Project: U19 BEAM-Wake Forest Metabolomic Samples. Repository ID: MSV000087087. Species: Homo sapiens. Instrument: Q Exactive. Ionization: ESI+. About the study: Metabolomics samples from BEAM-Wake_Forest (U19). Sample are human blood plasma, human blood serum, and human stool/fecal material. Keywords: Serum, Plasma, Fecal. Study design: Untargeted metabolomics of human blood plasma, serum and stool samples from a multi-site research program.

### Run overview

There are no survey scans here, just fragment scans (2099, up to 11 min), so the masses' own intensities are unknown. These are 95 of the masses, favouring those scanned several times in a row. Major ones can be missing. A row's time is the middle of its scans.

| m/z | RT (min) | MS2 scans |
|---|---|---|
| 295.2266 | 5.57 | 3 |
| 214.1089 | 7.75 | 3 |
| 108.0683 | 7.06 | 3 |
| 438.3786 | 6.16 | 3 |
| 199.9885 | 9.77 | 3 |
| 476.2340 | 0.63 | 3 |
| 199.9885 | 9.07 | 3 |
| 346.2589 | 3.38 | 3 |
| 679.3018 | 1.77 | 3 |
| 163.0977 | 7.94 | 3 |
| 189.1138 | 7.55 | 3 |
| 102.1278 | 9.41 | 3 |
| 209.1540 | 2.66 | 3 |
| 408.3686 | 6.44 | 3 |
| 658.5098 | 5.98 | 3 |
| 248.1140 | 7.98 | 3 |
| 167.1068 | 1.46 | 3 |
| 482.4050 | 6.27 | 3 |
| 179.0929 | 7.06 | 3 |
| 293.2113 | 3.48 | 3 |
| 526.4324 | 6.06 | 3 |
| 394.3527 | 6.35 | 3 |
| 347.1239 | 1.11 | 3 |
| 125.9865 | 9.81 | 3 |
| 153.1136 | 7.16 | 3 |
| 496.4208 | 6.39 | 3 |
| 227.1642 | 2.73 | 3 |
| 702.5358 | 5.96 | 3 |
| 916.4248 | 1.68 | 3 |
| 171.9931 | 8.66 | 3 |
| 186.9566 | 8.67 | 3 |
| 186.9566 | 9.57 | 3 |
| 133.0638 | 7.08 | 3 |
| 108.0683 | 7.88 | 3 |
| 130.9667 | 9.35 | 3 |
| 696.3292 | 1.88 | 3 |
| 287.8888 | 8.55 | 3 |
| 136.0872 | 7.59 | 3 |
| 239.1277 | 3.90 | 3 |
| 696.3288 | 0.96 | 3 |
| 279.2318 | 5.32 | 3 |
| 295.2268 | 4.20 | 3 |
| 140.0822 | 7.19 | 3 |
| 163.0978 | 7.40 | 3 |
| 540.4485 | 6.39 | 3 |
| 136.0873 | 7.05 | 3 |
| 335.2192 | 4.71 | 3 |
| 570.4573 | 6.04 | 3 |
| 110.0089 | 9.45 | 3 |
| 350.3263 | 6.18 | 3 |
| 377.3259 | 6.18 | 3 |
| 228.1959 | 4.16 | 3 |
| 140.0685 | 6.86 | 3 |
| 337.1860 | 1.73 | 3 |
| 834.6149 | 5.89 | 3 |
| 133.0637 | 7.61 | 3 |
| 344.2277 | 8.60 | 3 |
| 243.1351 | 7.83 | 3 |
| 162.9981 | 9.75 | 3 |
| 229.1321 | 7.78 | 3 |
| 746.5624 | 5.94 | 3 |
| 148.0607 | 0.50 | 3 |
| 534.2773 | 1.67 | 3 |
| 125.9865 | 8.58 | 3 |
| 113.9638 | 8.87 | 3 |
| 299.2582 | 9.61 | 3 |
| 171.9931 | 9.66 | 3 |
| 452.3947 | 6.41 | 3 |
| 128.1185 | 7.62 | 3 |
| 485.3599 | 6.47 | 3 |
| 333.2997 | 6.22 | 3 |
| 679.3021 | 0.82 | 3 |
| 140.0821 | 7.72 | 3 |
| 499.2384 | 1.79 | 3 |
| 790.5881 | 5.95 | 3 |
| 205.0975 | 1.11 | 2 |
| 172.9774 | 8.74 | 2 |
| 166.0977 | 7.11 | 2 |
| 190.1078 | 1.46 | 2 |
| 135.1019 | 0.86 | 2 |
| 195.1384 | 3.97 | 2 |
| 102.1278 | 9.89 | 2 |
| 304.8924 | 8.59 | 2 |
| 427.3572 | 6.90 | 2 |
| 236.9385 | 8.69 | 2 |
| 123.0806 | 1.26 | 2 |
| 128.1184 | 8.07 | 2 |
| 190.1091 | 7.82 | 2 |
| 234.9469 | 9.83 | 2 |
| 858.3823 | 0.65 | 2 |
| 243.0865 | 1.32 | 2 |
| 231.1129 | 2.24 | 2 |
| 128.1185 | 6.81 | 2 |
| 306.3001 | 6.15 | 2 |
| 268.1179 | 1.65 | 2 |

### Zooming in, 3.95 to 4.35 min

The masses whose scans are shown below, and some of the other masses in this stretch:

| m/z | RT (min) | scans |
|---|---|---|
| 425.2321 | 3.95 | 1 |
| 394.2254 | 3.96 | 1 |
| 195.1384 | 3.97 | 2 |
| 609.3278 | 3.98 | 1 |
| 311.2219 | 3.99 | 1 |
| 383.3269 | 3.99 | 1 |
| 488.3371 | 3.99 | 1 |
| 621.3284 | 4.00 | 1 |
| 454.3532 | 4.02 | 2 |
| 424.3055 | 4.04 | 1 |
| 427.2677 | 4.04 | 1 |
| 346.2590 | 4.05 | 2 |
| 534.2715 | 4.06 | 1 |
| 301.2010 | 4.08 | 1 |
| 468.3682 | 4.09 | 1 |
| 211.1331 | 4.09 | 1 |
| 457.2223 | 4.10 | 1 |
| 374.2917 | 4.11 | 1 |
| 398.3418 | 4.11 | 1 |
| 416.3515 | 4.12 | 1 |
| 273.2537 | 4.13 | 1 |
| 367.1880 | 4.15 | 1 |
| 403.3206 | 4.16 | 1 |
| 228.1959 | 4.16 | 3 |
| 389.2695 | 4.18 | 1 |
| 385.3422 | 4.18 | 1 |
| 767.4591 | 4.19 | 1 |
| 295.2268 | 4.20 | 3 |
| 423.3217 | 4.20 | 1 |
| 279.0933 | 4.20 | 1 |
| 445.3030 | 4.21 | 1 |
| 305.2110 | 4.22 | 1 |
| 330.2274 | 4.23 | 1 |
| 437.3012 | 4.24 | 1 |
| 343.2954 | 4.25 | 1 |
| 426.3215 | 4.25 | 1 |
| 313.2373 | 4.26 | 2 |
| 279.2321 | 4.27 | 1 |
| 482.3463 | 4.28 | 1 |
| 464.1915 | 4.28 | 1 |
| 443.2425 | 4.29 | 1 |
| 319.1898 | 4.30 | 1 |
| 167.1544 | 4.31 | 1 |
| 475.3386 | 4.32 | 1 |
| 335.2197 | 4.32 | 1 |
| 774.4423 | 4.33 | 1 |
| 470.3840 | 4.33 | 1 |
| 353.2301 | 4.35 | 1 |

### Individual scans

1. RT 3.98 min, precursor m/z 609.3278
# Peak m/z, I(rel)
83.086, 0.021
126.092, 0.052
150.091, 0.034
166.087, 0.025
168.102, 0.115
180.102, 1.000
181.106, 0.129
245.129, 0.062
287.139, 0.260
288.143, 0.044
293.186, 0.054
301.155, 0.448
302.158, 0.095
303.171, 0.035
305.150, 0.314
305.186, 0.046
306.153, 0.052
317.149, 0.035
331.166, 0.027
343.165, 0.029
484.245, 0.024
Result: Ion formula C33H45N4O7+; adduct and structure open. Confidence 0.97.
Annotated peaks: m/z 126.092 C7H12NO+; m/z 168.102 C9H14NO2+; m/z 180.102 C10H14NO2+; m/z 245.129 C14H17N2O2+; m/z 287.139 C16H19N2O3+; m/z 293.186 C16H25N2O3+; m/z 301.155 C17H21N2O3+; m/z 305.150 C16H21N2O4+; m/z 305.186 C17H25N2O3+

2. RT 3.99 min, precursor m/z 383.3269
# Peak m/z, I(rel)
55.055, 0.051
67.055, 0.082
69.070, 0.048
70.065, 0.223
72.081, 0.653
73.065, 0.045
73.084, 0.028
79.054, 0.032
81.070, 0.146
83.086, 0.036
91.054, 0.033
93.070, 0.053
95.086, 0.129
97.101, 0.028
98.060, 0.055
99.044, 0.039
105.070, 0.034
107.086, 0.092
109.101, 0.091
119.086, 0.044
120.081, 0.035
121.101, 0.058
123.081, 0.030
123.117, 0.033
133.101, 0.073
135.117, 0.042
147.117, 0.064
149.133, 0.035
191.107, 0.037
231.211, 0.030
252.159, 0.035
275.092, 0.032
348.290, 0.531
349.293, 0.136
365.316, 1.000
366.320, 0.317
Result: Likely formula C22H42N2O3 ([M+H]+, ion C22H43N2O3+). Confidence 0.96.
Annotated peaks: m/z 55.055 C4H7+; m/z 67.055 C5H7+; m/z 69.070 C5H9+; m/z 70.065 C4H8N+; m/z 72.081 C4H10N+; m/z 73.065 C4H9O+; m/z 81.070 C6H9+; m/z 93.070 C7H9+; m/z 95.086 C7H11+; m/z 98.060 C5H8NO+; m/z 107.086 C8H11+; m/z 109.101 C8H13+; m/z 119.086 C9H11+; m/z 121.101 C9H13+; m/z 133.101 C10H13+; m/z 135.117 C10H15+; m/z 147.117 C11H15+; m/z 348.290 C22H38NO2+; m/z 365.316 C22H41N2O2+

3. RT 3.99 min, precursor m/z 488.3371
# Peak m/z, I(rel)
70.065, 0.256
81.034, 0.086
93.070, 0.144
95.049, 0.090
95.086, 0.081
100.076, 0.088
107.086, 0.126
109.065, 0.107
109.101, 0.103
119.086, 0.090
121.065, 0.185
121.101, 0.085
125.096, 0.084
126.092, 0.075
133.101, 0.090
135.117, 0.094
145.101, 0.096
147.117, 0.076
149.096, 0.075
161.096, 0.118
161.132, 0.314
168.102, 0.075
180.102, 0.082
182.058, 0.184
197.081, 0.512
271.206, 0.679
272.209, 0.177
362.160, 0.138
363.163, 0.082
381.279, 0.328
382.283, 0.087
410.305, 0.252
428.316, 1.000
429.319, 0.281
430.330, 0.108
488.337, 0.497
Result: Likely formula C29H45NO5 ([M+H]+, ion C29H46NO5+). Confidence 0.83.
Annotated peaks: m/z 70.065 C4H8N+; m/z 81.034 C5H5O+; m/z 93.070 C7H9+; m/z 95.049 C6H7O+; m/z 95.086 C7H11+; m/z 100.076 C5H10NO+; m/z 107.086 C8H11+; m/z 109.065 C7H9O+; m/z 109.101 C8H13+; m/z 119.086 C9H11+; m/z 121.065 C8H9O+; m/z 121.101 C9H13+; m/z 125.096 C8H13O+; m/z 126.092 C7H12NO+; m/z 133.101 C10H13+; m/z 135.117 C10H15+; m/z 145.101 C11H13+; m/z 147.117 C11H15+; m/z 149.096 C10H13O+; m/z 161.096 C11H13O+; m/z 161.132 C12H17+; m/z 168.102 C9H14NO2+; m/z 180.102 C10H14NO2+; m/z 182.058 C9H10O4+•; m/z 197.081 C10H13O4+; m/z 271.206 C19H27O+; m/z 381.279 C26H37O2+; m/z 410.305 C27H40NO2+; m/z 428.316 C27H42NO3+; m/z 488.337 C29H46NO5+ (precursor)

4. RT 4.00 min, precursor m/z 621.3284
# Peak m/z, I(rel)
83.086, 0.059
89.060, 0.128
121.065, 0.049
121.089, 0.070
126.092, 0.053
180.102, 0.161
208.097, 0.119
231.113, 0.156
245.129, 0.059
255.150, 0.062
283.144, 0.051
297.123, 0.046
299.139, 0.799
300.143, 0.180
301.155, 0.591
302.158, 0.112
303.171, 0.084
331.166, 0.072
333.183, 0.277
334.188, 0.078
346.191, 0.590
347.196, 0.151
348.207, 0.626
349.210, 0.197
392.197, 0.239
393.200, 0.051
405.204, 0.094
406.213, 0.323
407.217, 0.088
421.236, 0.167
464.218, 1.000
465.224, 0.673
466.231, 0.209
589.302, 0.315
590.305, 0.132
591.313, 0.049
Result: Likely formula C34H44N4O7 ([M+H]+, ion C34H45N4O7+). Confidence 0.75.
Annotated peaks: m/z 83.086 C6H11+; m/z 121.065 C8H9O+; m/z 126.092 C7H12NO+; m/z 180.102 C10H14NO2+; m/z 208.097 C11H14NO3+; m/z 231.113 C13H15N2O2+; m/z 245.129 C14H17N2O2+; m/z 255.150 C16H19N2O+; m/z 283.144 C17H19N2O2+; m/z 297.123 C17H17N2O3+; m/z 299.139 C17H19N2O3+; m/z 301.155 C17H21N2O3+; m/z 303.171 C17H23N2O3+; m/z 331.166 C18H23N2O4+; m/z 333.183 C21H23N3O+•; m/z 346.191 C22H24N3O+; m/z 348.207 C22H26N3O+; m/z 392.197 C23H26N3O3+; m/z 405.204 C21H29N2O6+; m/z 406.213 C24H28N3O3+; m/z 421.236 C25H31N3O3+•; m/z 464.218 C26H30N3O5+; m/z 589.302 C33H41N4O6+

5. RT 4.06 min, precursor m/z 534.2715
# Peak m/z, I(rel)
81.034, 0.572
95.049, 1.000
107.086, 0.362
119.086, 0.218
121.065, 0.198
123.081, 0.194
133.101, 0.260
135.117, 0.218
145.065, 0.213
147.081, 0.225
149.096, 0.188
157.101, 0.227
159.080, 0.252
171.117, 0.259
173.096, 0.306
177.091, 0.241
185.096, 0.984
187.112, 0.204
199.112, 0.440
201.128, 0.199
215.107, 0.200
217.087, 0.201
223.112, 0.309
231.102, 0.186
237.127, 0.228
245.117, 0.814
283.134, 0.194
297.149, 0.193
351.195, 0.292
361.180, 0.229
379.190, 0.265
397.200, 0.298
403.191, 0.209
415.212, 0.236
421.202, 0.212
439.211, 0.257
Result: Likely formula C28H36O9 ([M+NH4]+, ion C28H40NO9+). Confidence 0.92.
Annotated peaks: m/z 81.034 C5H5O+; m/z 95.049 C6H7O+; m/z 107.086 C8H11+; m/z 119.086 C9H11+; m/z 121.065 C8H9O+; m/z 123.081 C8H11O+; m/z 133.101 C10H13+; m/z 135.117 C10H15+; m/z 145.065 C10H9O+; m/z 147.081 C10H11O+; m/z 149.096 C10H13O+; m/z 157.101 C12H13+; m/z 159.080 C11H11O+; m/z 171.117 C13H15+; m/z 173.096 C12H13O+; m/z 177.091 C11H13O2+; m/z 185.096 C13H13O+; m/z 187.112 C13H15O+; m/z 199.112 C14H15O+; m/z 201.128 C14H17O+; m/z 215.107 C14H15O2+; m/z 217.087 C13H13O3+; m/z 223.112 C16H15O+; m/z 231.102 C14H15O3+; m/z 237.127 C17H17O+; m/z 245.117 C15H17O3+; m/z 283.134 C18H19O3+; m/z 297.149 C19H21O3+; m/z 351.195 C23H27O3+; m/z 397.200 C24H29O5+; m/z 403.191 C26H27O4+; m/z 415.212 C24H31O6+; m/z 421.202 C26H29O5+; m/z 439.211 C26H31O6+

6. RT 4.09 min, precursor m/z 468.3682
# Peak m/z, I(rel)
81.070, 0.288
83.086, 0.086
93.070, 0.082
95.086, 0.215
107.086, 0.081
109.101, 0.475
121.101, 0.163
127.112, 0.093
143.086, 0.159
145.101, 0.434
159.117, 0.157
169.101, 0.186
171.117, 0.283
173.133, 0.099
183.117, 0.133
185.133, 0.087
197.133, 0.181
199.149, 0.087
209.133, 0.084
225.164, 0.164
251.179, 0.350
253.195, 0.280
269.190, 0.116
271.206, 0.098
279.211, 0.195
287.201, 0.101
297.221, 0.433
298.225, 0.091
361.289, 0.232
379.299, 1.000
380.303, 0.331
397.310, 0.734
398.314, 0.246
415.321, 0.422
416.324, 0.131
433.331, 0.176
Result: Likely formula C27H46O5 ([M+NH4]+, ion C27H50NO5+). Confidence 0.95. Likely class: Steroids and steroid derivatives.
Annotated peaks: m/z 81.070 C6H9+; m/z 83.086 C6H11+; m/z 93.070 C7H9+; m/z 95.086 C7H11+; m/z 107.086 C8H11+; m/z 109.101 C8H13+; m/z 121.101 C9H13+; m/z 127.112 C8H15O+; m/z 143.086 C11H11+; m/z 145.101 C11H13+; m/z 159.117 C12H15+; m/z 169.101 C13H13+; m/z 171.117 C13H15+; m/z 173.133 C13H17+; m/z 183.117 C14H15+; m/z 185.133 C14H17+; m/z 197.133 C15H17+; m/z 199.149 C15H19+; m/z 209.133 C16H17+; m/z 225.164 C17H21+; m/z 251.179 C19H23+; m/z 253.195 C19H25+; m/z 379.299 C27H39O+; m/z 397.310 C27H41O2+; m/z 415.321 C27H43O3+; m/z 433.331 C27H45O4+

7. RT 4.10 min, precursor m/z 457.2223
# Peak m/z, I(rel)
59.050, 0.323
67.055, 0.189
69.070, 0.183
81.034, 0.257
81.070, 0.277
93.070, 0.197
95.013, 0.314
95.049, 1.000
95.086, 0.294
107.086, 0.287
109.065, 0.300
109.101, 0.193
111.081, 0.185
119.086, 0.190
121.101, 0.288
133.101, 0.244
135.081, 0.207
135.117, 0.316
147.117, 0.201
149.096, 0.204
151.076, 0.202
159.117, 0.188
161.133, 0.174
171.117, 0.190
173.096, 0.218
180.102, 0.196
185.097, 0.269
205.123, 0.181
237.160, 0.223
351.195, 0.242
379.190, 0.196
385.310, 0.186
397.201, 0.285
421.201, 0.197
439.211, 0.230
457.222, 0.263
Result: Best ion formula, uncertain: C26H33O7+. Confidence 0.90.
Annotated peaks: m/z 59.050 C3H7O+; m/z 67.055 C5H7+; m/z 69.070 C5H9+; m/z 81.034 C5H5O+; m/z 81.070 C6H9+; m/z 93.070 C7H9+; m/z 95.013 C5H3O2+; m/z 95.049 C6H7O+; m/z 95.086 C7H11+; m/z 107.086 C8H11+; m/z 109.065 C7H9O+; m/z 109.101 C8H13+; m/z 111.081 C7H11O+; m/z 119.086 C9H11+; m/z 121.101 C9H13+; m/z 133.101 C10H13+; m/z 135.081 C9H11O+; m/z 135.117 C10H15+; m/z 147.117 C11H15+; m/z 149.096 C10H13O+; m/z 151.076 C9H11O2+; m/z 159.117 C12H15+; m/z 161.133 C12H17+; m/z 171.117 C13H15+; m/z 173.096 C12H13O+; m/z 185.097 C13H13O+; m/z 205.123 C13H17O2+; m/z 351.195 C23H27O3+; m/z 379.190 C24H27O4+; m/z 397.201 C24H29O5+; m/z 421.201 C26H29O5+; m/z 439.211 C26H31O6+; m/z 457.222 C26H33O7+ (precursor)

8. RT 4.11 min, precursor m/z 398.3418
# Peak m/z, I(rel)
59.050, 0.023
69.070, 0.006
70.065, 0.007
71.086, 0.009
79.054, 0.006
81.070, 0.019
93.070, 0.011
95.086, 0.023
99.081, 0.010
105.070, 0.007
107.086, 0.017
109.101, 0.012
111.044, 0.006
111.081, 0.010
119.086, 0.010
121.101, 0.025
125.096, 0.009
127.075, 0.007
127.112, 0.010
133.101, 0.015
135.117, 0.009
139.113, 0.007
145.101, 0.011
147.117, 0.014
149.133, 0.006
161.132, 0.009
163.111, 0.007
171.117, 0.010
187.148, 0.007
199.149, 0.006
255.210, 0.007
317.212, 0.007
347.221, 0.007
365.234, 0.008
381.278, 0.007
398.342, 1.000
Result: Best ion formula, uncertain: C27H44NO+. Confidence 0.86.
Annotated peaks: m/z 59.050 C3H7O+; m/z 69.070 C5H9+; m/z 70.065 C4H8N+; m/z 71.086 C5H11+; m/z 79.054 C6H7+; m/z 81.070 C6H9+; m/z 93.070 C7H9+; m/z 95.086 C7H11+; m/z 99.081 C6H11O+; m/z 105.070 C8H9+; m/z 107.086 C8H11+; m/z 109.101 C8H13+; m/z 111.081 C7H11O+; m/z 119.086 C9H11+; m/z 121.101 C9H13+; m/z 125.096 C8H13O+; m/z 127.112 C8H15O+; m/z 133.101 C10H13+; m/z 135.117 C10H15+; m/z 139.113 C9H15O+; m/z 145.101 C11H13+; m/z 147.117 C11H15+; m/z 149.133 C11H17+; m/z 161.132 C12H17+; m/z 163.111 C11H15O+; m/z 171.117 C13H15+; m/z 187.148 C14H19+; m/z 199.149 C15H19+; m/z 398.342 C27H44NO+ (precursor)

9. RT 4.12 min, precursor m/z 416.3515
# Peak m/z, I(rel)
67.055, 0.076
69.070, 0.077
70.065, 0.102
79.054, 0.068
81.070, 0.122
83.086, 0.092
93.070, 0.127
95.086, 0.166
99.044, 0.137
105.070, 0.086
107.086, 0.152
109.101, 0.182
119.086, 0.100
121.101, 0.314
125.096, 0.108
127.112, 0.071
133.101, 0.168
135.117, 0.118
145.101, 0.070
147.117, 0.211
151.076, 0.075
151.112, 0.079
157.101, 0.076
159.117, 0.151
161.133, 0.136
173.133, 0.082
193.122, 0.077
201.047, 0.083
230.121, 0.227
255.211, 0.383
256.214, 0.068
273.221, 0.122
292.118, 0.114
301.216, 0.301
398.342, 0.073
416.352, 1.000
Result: [M+H]+ of C27H45NO2, probably Tomatidine, CC1CCC2(NC1)OC1CC3C4CCC5CC(O)CCC5(C)C4CCC3(C)C1C2C. Confidence 0.78.
Annotated peaks: m/z 67.055 C5H7+; m/z 69.070 C5H9+; m/z 70.065 C4H8N+; m/z 79.054 C6H7+; m/z 81.070 C6H9+; m/z 83.086 C6H11+; m/z 93.070 C7H9+; m/z 95.086 C7H11+; m/z 99.044 C5H7O2+; m/z 105.070 C8H9+; m/z 107.086 C8H11+; m/z 109.101 C8H13+; m/z 119.086 C9H11+; m/z 121.101 C9H13+; m/z 125.096 C8H13O+; m/z 127.112 C8H15O+; m/z 133.101 C10H13+; m/z 135.117 C10H15+; m/z 145.101 C11H13+; m/z 147.117 C11H15+; m/z 151.076 C9H11O2+; m/z 151.112 C10H15O+; m/z 157.101 C12H13+; m/z 159.117 C12H15+; m/z 161.133 C12H17+; m/z 173.133 C13H17+; m/z 193.122 C12H17O2+; m/z 255.211 C19H27+; m/z 273.221 C19H29O+; m/z 301.216 C20H29O2+; m/z 398.342 C27H44NO+; m/z 416.352 C27H46NO2+ (precursor)
Ranked candidates for C27H45NO2 [M+H]+: Tomatidine, CC1CCC2(NC1)OC1CC3C4CCC5CC(O)CCC5(C)C4CCC3(C)C1C2C (0.78); Jurubidine, CC1CCC2(OC1)OC1CC3C4CCC5CC(N)CCC5(C)C4CCC3(C)C1C2C (0.05); other (0.17)

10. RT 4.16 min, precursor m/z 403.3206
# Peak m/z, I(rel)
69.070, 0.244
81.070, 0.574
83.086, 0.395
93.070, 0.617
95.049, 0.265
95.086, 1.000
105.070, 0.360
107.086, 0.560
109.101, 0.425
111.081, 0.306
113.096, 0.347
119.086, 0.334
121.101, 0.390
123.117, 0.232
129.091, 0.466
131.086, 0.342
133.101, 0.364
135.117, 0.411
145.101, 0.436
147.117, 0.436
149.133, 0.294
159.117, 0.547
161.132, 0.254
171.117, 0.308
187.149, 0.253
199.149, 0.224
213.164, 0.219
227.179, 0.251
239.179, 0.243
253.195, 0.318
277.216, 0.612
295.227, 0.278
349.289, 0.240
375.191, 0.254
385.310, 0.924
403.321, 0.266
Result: Ion formula C26H43O3+; adduct and structure open. Confidence 1.00.
Annotated peaks: m/z 69.070 C5H9+; m/z 81.070 C6H9+; m/z 83.086 C6H11+; m/z 93.070 C7H9+; m/z 95.049 C6H7O+; m/z 95.086 C7H11+; m/z 105.070 C8H9+; m/z 107.086 C8H11+; m/z 109.101 C8H13+; m/z 111.081 C7H11O+; m/z 113.096 C7H13O+; m/z 119.086 C9H11+; m/z 121.101 C9H13+; m/z 123.117 C9H15+; m/z 129.091 C7H13O2+; m/z 131.086 C10H11+; m/z 133.101 C10H13+; m/z 135.117 C10H15+; m/z 145.101 C11H13+; m/z 147.117 C11H15+; m/z 149.133 C11H17+; m/z 159.117 C12H15+; m/z 161.132 C12H17+; m/z 171.117 C13H15+; m/z 187.149 C14H19+; m/z 199.149 C15H19+; m/z 213.164 C16H21+; m/z 227.179 C17H23+; m/z 277.216 C18H29O2+; m/z 295.227 C18H31O3+; m/z 349.289 C26H37+; m/z 385.310 C26H41O2+; m/z 403.321 C26H43O3+ (precursor)

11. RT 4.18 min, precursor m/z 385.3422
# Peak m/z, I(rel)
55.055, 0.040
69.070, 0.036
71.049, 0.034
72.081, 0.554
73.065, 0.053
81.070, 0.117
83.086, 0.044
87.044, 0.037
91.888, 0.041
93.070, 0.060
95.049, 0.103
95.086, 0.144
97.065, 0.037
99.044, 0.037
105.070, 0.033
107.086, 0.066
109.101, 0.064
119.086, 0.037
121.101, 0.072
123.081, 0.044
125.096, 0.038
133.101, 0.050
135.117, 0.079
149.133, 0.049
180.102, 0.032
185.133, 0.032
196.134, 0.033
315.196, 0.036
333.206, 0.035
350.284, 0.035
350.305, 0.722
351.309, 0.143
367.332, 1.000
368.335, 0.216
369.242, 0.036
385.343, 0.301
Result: Likely formula C22H44N2O3 ([M+H]+, ion C22H45N2O3+). Confidence 0.96.
Annotated peaks: m/z 55.055 C4H7+; m/z 72.081 C4H10N+; m/z 73.065 C4H9O+; m/z 81.070 C6H9+; m/z 83.086 C6H11+; m/z 93.070 C7H9+; m/z 95.049 C6H7O+; m/z 95.086 C7H11+; m/z 107.086 C8H11+; m/z 109.101 C8H13+; m/z 121.101 C9H13+; m/z 123.081 C8H11O+; m/z 133.101 C10H13+; m/z 135.117 C10H15+; m/z 149.133 C11H17+; m/z 350.305 C22H40NO2+; m/z 367.332 C22H43N2O2+; m/z 385.343 C22H45N2O3+ (precursor)

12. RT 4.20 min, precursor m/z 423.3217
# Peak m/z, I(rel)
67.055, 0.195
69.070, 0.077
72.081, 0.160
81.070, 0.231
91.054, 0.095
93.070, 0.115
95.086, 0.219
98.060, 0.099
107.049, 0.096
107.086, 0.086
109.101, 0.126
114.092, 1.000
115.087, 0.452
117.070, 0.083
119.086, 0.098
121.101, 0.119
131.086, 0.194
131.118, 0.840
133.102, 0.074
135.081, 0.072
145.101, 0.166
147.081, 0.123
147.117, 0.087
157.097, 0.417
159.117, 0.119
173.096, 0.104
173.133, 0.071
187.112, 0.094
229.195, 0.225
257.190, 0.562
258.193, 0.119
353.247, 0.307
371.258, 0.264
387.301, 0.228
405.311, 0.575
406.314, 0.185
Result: Likely formula C24H42N2O4 ([M+H]+, ion C24H43N2O4+). Confidence 0.87.
Annotated peaks: m/z 67.055 C5H7+; m/z 69.070 C5H9+; m/z 72.081 C4H10N+; m/z 81.070 C6H9+; m/z 91.054 C7H7+; m/z 93.070 C7H9+; m/z 95.086 C7H11+; m/z 98.060 C5H8NO+; m/z 107.049 C7H7O+; m/z 107.086 C8H11+; m/z 109.101 C8H13+; m/z 114.092 C6H12NO+; m/z 115.087 C5H11N2O+; m/z 117.070 C9H9+; m/z 119.086 C9H11+; m/z 121.101 C9H13+; m/z 131.086 C10H11+; m/z 131.118 C6H15N2O+; m/z 133.102 C10H13+; m/z 135.081 C9H11O+; m/z 145.101 C11H13+; m/z 147.081 C10H11O+; m/z 147.117 C11H15+; m/z 157.097 C7H13N2O2+; m/z 159.117 C12H15+; m/z 173.096 C12H13O+; m/z 173.133 C13H17+; m/z 187.112 C13H15O+; m/z 229.195 C17H25+; m/z 387.301 C24H39N2O2+; m/z 405.311 C24H41N2O3+

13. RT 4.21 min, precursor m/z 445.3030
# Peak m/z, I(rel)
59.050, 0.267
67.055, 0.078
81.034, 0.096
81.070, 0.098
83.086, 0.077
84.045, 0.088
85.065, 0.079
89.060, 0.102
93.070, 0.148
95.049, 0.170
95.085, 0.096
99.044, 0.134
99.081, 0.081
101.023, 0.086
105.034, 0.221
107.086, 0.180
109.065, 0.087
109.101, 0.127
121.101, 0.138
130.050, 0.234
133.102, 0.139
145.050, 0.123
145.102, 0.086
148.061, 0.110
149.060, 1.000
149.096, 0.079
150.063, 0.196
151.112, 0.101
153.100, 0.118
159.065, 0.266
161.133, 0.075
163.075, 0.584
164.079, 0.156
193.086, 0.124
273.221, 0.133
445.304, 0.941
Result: Appears at about the same time as scan 12, and together they fit one molecule, C24H42N2O4, as [M+H]+ there and [M+Na]+ here. So this ion is probably C24H42N2NaO4+.
Annotated peaks: m/z 59.050 C3H7O+; m/z 67.055 C5H7+; m/z 81.034 C5H5O+; m/z 81.070 C6H9+; m/z 83.086 C6H11+; m/z 84.045 C4H6NO+; m/z 85.065 C5H9O+; m/z 93.070 C7H9+; m/z 95.049 C6H7O+; m/z 95.085 C7H11+; m/z 99.044 C5H7O2+; m/z 99.081 C6H11O+; m/z 101.023 C4H5O3+; m/z 105.034 C7H5O+; m/z 107.086 C8H11+; m/z 109.065 C7H9O+; m/z 109.101 C8H13+; m/z 121.101 C9H13+; m/z 130.050 C5H8NO3+; m/z 133.102 C10H13+; m/z 145.050 C6H9O4+; m/z 145.102 C11H13+; m/z 148.061 C5H10NO4+; m/z 149.060 C9H9O2+; m/z 149.096 C10H13O+; m/z 151.112 C10H15O+; m/z 153.100 C6H14N2NaO+; m/z 159.065 C7H11O4+; m/z 161.133 C12H17+; m/z 163.075 C10H11O2+; m/z 193.086 C11H13O3+; m/z 273.221 C19H29O+; m/z 445.304 C24H42N2NaO4+ (precursor)

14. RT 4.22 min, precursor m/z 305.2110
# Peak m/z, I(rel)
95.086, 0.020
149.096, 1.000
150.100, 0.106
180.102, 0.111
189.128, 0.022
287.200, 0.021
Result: Likely formula C19H28O3 ([M+H]+, ion C19H29O3+). Confidence 0.97.
Annotated peaks: m/z 149.096 C10H13O+
Ranked candidates for C19H28O3 [M+H]+: Cc1cc(C)c2c(c1C)OC(C)(CCCC(C)C(=O)O)CC2 (in silico) (0.15); other (0.85)

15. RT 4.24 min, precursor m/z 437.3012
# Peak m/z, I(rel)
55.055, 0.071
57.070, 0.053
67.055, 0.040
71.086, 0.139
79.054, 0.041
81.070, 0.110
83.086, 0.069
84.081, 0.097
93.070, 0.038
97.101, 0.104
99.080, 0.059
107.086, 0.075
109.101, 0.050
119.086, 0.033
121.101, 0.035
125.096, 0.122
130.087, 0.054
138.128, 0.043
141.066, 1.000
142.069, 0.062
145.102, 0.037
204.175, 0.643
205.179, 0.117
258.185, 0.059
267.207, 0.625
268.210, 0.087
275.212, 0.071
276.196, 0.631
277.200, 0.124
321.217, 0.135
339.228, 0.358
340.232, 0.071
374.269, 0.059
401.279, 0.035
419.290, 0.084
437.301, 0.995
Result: Best ion formula, uncertain: C24H41N2O5+. Confidence 0.64.
Annotated peaks: m/z 55.055 C4H7+; m/z 57.070 C4H9+; m/z 71.086 C5H11+; m/z 79.054 C6H7+; m/z 81.070 C6H9+; m/z 83.086 C6H11+; m/z 84.081 C5H10N+; m/z 97.101 C7H13+; m/z 99.080 C6H11O+; m/z 107.086 C8H11+; m/z 109.101 C8H13+; m/z 125.096 C8H13O+; m/z 130.087 C6H12NO2+; m/z 138.128 C9H16N+; m/z 141.066 C6H9N2O2+; m/z 204.175 C14H22N+; m/z 258.185 C17H24NO+; m/z 267.207 C15H27N2O2+; m/z 275.212 C17H27N2O+; m/z 276.196 C17H26NO2+; m/z 321.217 C18H29N2O3+; m/z 339.228 C18H31N2O4+; m/z 374.269 C23H36NO3+; m/z 419.290 C24H39N2O4+; m/z 437.301 C24H41N2O5+ (precursor)

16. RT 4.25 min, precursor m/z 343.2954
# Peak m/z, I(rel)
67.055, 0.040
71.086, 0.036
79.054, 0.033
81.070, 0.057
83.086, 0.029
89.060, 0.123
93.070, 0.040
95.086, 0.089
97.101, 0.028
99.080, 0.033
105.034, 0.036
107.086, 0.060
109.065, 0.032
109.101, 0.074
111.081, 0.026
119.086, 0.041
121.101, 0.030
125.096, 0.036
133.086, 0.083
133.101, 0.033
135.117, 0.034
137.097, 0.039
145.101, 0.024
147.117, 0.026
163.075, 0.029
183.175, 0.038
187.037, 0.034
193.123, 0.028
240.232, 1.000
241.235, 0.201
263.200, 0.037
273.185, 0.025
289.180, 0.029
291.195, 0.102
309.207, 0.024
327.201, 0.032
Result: Ion formula C19H39N2O3+; adduct and structure open. Confidence 1.00.
Annotated peaks: m/z 81.070 C6H9+; m/z 93.070 C7H9+; m/z 95.086 C7H11+; m/z 107.086 C8H11+; m/z 109.101 C8H13+; m/z 119.086 C9H11+; m/z 240.232 C15H30NO+

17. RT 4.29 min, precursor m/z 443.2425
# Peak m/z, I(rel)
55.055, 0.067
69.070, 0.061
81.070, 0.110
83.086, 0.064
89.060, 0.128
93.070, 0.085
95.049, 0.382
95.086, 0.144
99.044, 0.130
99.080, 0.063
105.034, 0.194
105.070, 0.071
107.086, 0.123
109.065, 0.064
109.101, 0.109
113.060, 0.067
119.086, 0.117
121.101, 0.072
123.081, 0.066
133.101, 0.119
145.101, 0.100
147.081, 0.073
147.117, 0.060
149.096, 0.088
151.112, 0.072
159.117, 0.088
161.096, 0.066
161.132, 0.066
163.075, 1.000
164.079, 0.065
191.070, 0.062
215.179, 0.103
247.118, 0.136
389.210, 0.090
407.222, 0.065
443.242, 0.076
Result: Ion formula C26H35O6+; adduct and structure open. Confidence 0.99.
Annotated peaks: m/z 55.055 C4H7+; m/z 69.070 C5H9+; m/z 81.070 C6H9+; m/z 83.086 C6H11+; m/z 93.070 C7H9+; m/z 95.049 C6H7O+; m/z 95.086 C7H11+; m/z 99.044 C5H7O2+; m/z 99.080 C6H11O+; m/z 105.034 C7H5O+; m/z 105.070 C8H9+; m/z 107.086 C8H11+; m/z 109.065 C7H9O+; m/z 109.101 C8H13+; m/z 113.060 C6H9O2+; m/z 119.086 C9H11+; m/z 121.101 C9H13+; m/z 123.081 C8H11O+; m/z 133.101 C10H13+; m/z 145.101 C11H13+; m/z 147.081 C10H11O+; m/z 147.117 C11H15+; m/z 149.096 C10H13O+; m/z 151.112 C10H15O+; m/z 159.117 C12H15+; m/z 161.096 C11H13O+; m/z 161.132 C12H17+; m/z 163.075 C10H11O2+; m/z 191.070 C11H11O3+; m/z 215.179 C16H23+; m/z 247.118 C11H19O6+; m/z 407.222 C26H31O4+; m/z 443.242 C26H35O6+ (precursor)

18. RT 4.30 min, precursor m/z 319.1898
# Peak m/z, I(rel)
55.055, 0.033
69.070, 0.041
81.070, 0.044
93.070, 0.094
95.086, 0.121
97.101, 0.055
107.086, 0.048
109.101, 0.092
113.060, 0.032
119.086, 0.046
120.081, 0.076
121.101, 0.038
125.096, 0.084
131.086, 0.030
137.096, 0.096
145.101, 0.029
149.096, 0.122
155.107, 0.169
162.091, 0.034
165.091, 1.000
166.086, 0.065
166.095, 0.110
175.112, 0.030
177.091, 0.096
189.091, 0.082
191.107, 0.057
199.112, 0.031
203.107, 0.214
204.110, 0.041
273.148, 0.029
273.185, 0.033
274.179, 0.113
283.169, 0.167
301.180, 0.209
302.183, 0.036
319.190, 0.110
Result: Ion formula C19H27O4+; adduct and structure open. Confidence 1.00.
Annotated peaks: m/z 69.070 C5H9+; m/z 81.070 C6H9+; m/z 93.070 C7H9+; m/z 95.086 C7H11+; m/z 97.101 C7H13+; m/z 107.086 C8H11+; m/z 109.101 C8H13+; m/z 119.086 C9H11+; m/z 125.096 C8H13O+; m/z 137.096 C9H13O+; m/z 149.096 C10H13O+; m/z 155.107 C9H15O2+; m/z 165.091 C10H13O2+; m/z 177.091 C11H13O2+; m/z 189.091 C12H13O2+; m/z 191.107 C12H15O2+; m/z 203.107 C13H15O2+; m/z 283.169 C19H23O2+; m/z 301.180 C19H25O3+; m/z 319.190 C19H27O4+ (precursor)

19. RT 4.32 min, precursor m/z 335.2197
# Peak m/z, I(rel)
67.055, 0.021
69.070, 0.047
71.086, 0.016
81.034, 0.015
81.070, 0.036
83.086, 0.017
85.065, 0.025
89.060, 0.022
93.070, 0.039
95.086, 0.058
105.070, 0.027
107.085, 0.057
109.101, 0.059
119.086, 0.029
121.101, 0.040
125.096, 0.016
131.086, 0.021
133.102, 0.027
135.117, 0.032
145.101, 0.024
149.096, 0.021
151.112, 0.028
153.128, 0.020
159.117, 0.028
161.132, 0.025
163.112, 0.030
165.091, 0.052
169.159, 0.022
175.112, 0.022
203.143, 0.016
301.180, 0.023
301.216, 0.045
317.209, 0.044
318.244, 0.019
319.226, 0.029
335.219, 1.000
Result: Ion formula C18H32NaO4+; adduct and structure open. This ion alone may not settle the call. Confidence 0.91.
Annotated peaks: m/z 67.055 C5H7+; m/z 69.070 C5H9+; m/z 71.086 C5H11+; m/z 81.034 C5H5O+; m/z 81.070 C6H9+; m/z 83.086 C6H11+; m/z 85.065 C5H9O+; m/z 93.070 C7H9+; m/z 95.086 C7H11+; m/z 105.070 C8H9+; m/z 107.085 C8H11+; m/z 109.101 C8H13+; m/z 119.086 C9H11+; m/z 121.101 C9H13+; m/z 125.096 C8H13O+; m/z 131.086 C10H11+; m/z 133.102 C10H13+; m/z 135.117 C10H15+; m/z 145.101 C11H13+; m/z 149.096 C10H13O+; m/z 151.112 C10H15O+; m/z 153.128 C10H17O+; m/z 159.117 C12H15+; m/z 161.132 C12H17+; m/z 163.112 C11H15O+; m/z 165.091 C10H13O2+; m/z 169.159 C11H21O+; m/z 175.112 C12H15O+; m/z 317.209 C18H30NaO3+; m/z 335.219 C18H32NaO4+ (precursor)

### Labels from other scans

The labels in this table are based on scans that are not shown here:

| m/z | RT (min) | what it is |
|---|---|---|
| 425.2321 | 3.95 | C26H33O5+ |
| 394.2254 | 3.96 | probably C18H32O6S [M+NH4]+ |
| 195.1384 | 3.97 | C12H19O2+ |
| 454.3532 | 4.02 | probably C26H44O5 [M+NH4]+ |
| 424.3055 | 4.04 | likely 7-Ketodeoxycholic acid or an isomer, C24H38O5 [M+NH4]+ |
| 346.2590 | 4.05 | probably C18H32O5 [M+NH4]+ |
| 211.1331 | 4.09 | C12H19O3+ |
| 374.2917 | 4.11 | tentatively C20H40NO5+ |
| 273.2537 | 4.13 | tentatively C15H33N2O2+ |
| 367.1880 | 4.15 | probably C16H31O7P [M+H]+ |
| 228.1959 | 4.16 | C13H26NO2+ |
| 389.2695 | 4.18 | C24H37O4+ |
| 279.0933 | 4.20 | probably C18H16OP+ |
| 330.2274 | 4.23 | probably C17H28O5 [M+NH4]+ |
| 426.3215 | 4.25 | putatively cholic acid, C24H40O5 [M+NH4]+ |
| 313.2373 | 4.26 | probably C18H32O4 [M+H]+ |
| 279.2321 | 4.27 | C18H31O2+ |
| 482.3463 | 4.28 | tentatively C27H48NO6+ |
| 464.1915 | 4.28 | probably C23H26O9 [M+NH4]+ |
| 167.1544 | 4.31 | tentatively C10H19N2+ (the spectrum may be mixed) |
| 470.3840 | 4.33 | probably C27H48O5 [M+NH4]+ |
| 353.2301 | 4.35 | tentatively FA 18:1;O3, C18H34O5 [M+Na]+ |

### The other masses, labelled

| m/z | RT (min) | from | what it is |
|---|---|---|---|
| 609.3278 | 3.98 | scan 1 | C33H45N4O7+ |
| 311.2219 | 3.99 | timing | probably [M+H-H2O]+ of the molecule that gives 346.2590 (C18H32O5) |
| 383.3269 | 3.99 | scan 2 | probably C22H42N2O3 [M+H]+ |
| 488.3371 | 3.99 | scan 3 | probably C29H45NO5 [M+H]+ |
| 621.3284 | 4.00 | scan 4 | probably C34H44N4O7 [M+H]+ |
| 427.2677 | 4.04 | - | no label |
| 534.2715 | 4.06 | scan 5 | probably C28H36O9 [M+NH4]+ |
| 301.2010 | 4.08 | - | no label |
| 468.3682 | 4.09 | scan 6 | probably C27H46O5 [M+NH4]+ |
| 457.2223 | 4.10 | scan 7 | tentatively C26H33O7+ |
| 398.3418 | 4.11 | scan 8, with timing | probably [M+H-H2O]+ of the molecule that gives 416.3515 (likely Tomatidine) |
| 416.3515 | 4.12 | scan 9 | likely Tomatidine, C27H45NO2 [M+H]+ |
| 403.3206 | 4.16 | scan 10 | C26H43O3+ |
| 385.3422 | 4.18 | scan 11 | probably C22H44N2O3 [M+H]+ |
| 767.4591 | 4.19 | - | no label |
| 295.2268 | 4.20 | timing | probably [M+H-H2O]+ of the molecule that gives 313.2373 (C18H32O4) |
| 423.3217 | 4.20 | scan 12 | probably C24H42N2O4 [M+H]+ |
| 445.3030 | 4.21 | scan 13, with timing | probably [M+Na]+ of the molecule that gives 423.3217 (C24H42N2O4) |
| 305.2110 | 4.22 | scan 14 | probably C19H28O3 [M+H]+ |
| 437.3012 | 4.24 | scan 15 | tentatively C24H41N2O5+ |
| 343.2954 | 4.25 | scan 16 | C19H39N2O3+ |
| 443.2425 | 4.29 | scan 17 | C26H35O6+ |
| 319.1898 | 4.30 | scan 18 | C19H27O4+ |
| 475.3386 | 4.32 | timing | probably [M+Na]+ of the molecule that gives 470.3840 (C27H48O5) |
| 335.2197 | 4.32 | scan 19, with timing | probably [M+Na]+ of the molecule that gives 313.2373 (C18H32O4) |
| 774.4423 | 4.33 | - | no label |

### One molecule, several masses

- At 4.05 min, 2 masses probably come from one molecule, C18H32O5: 346.2590 [M+NH4]+ and 311.2219 [M+H-H2O]+.
- At 4.12 min, 2 masses probably come from one molecule, likely Tomatidine (C27H45NO2): 416.3515 [M+H]+ and 398.3418 [M+H-H2O]+.
- At 4.20 min, 2 masses probably come from one molecule, C24H42N2O4: 423.3217 [M+H]+ and 445.3030 [M+Na]+.
- At 4.26 min, 3 masses probably come from one molecule, C18H32O4: 313.2373 [M+H]+, 335.2197 [M+Na]+ and 295.2268 [M+H-H2O]+.
- At 4.33 min, 2 masses probably come from one molecule, C27H48O5: 470.3840 [M+NH4]+ and 475.3386 [M+Na]+.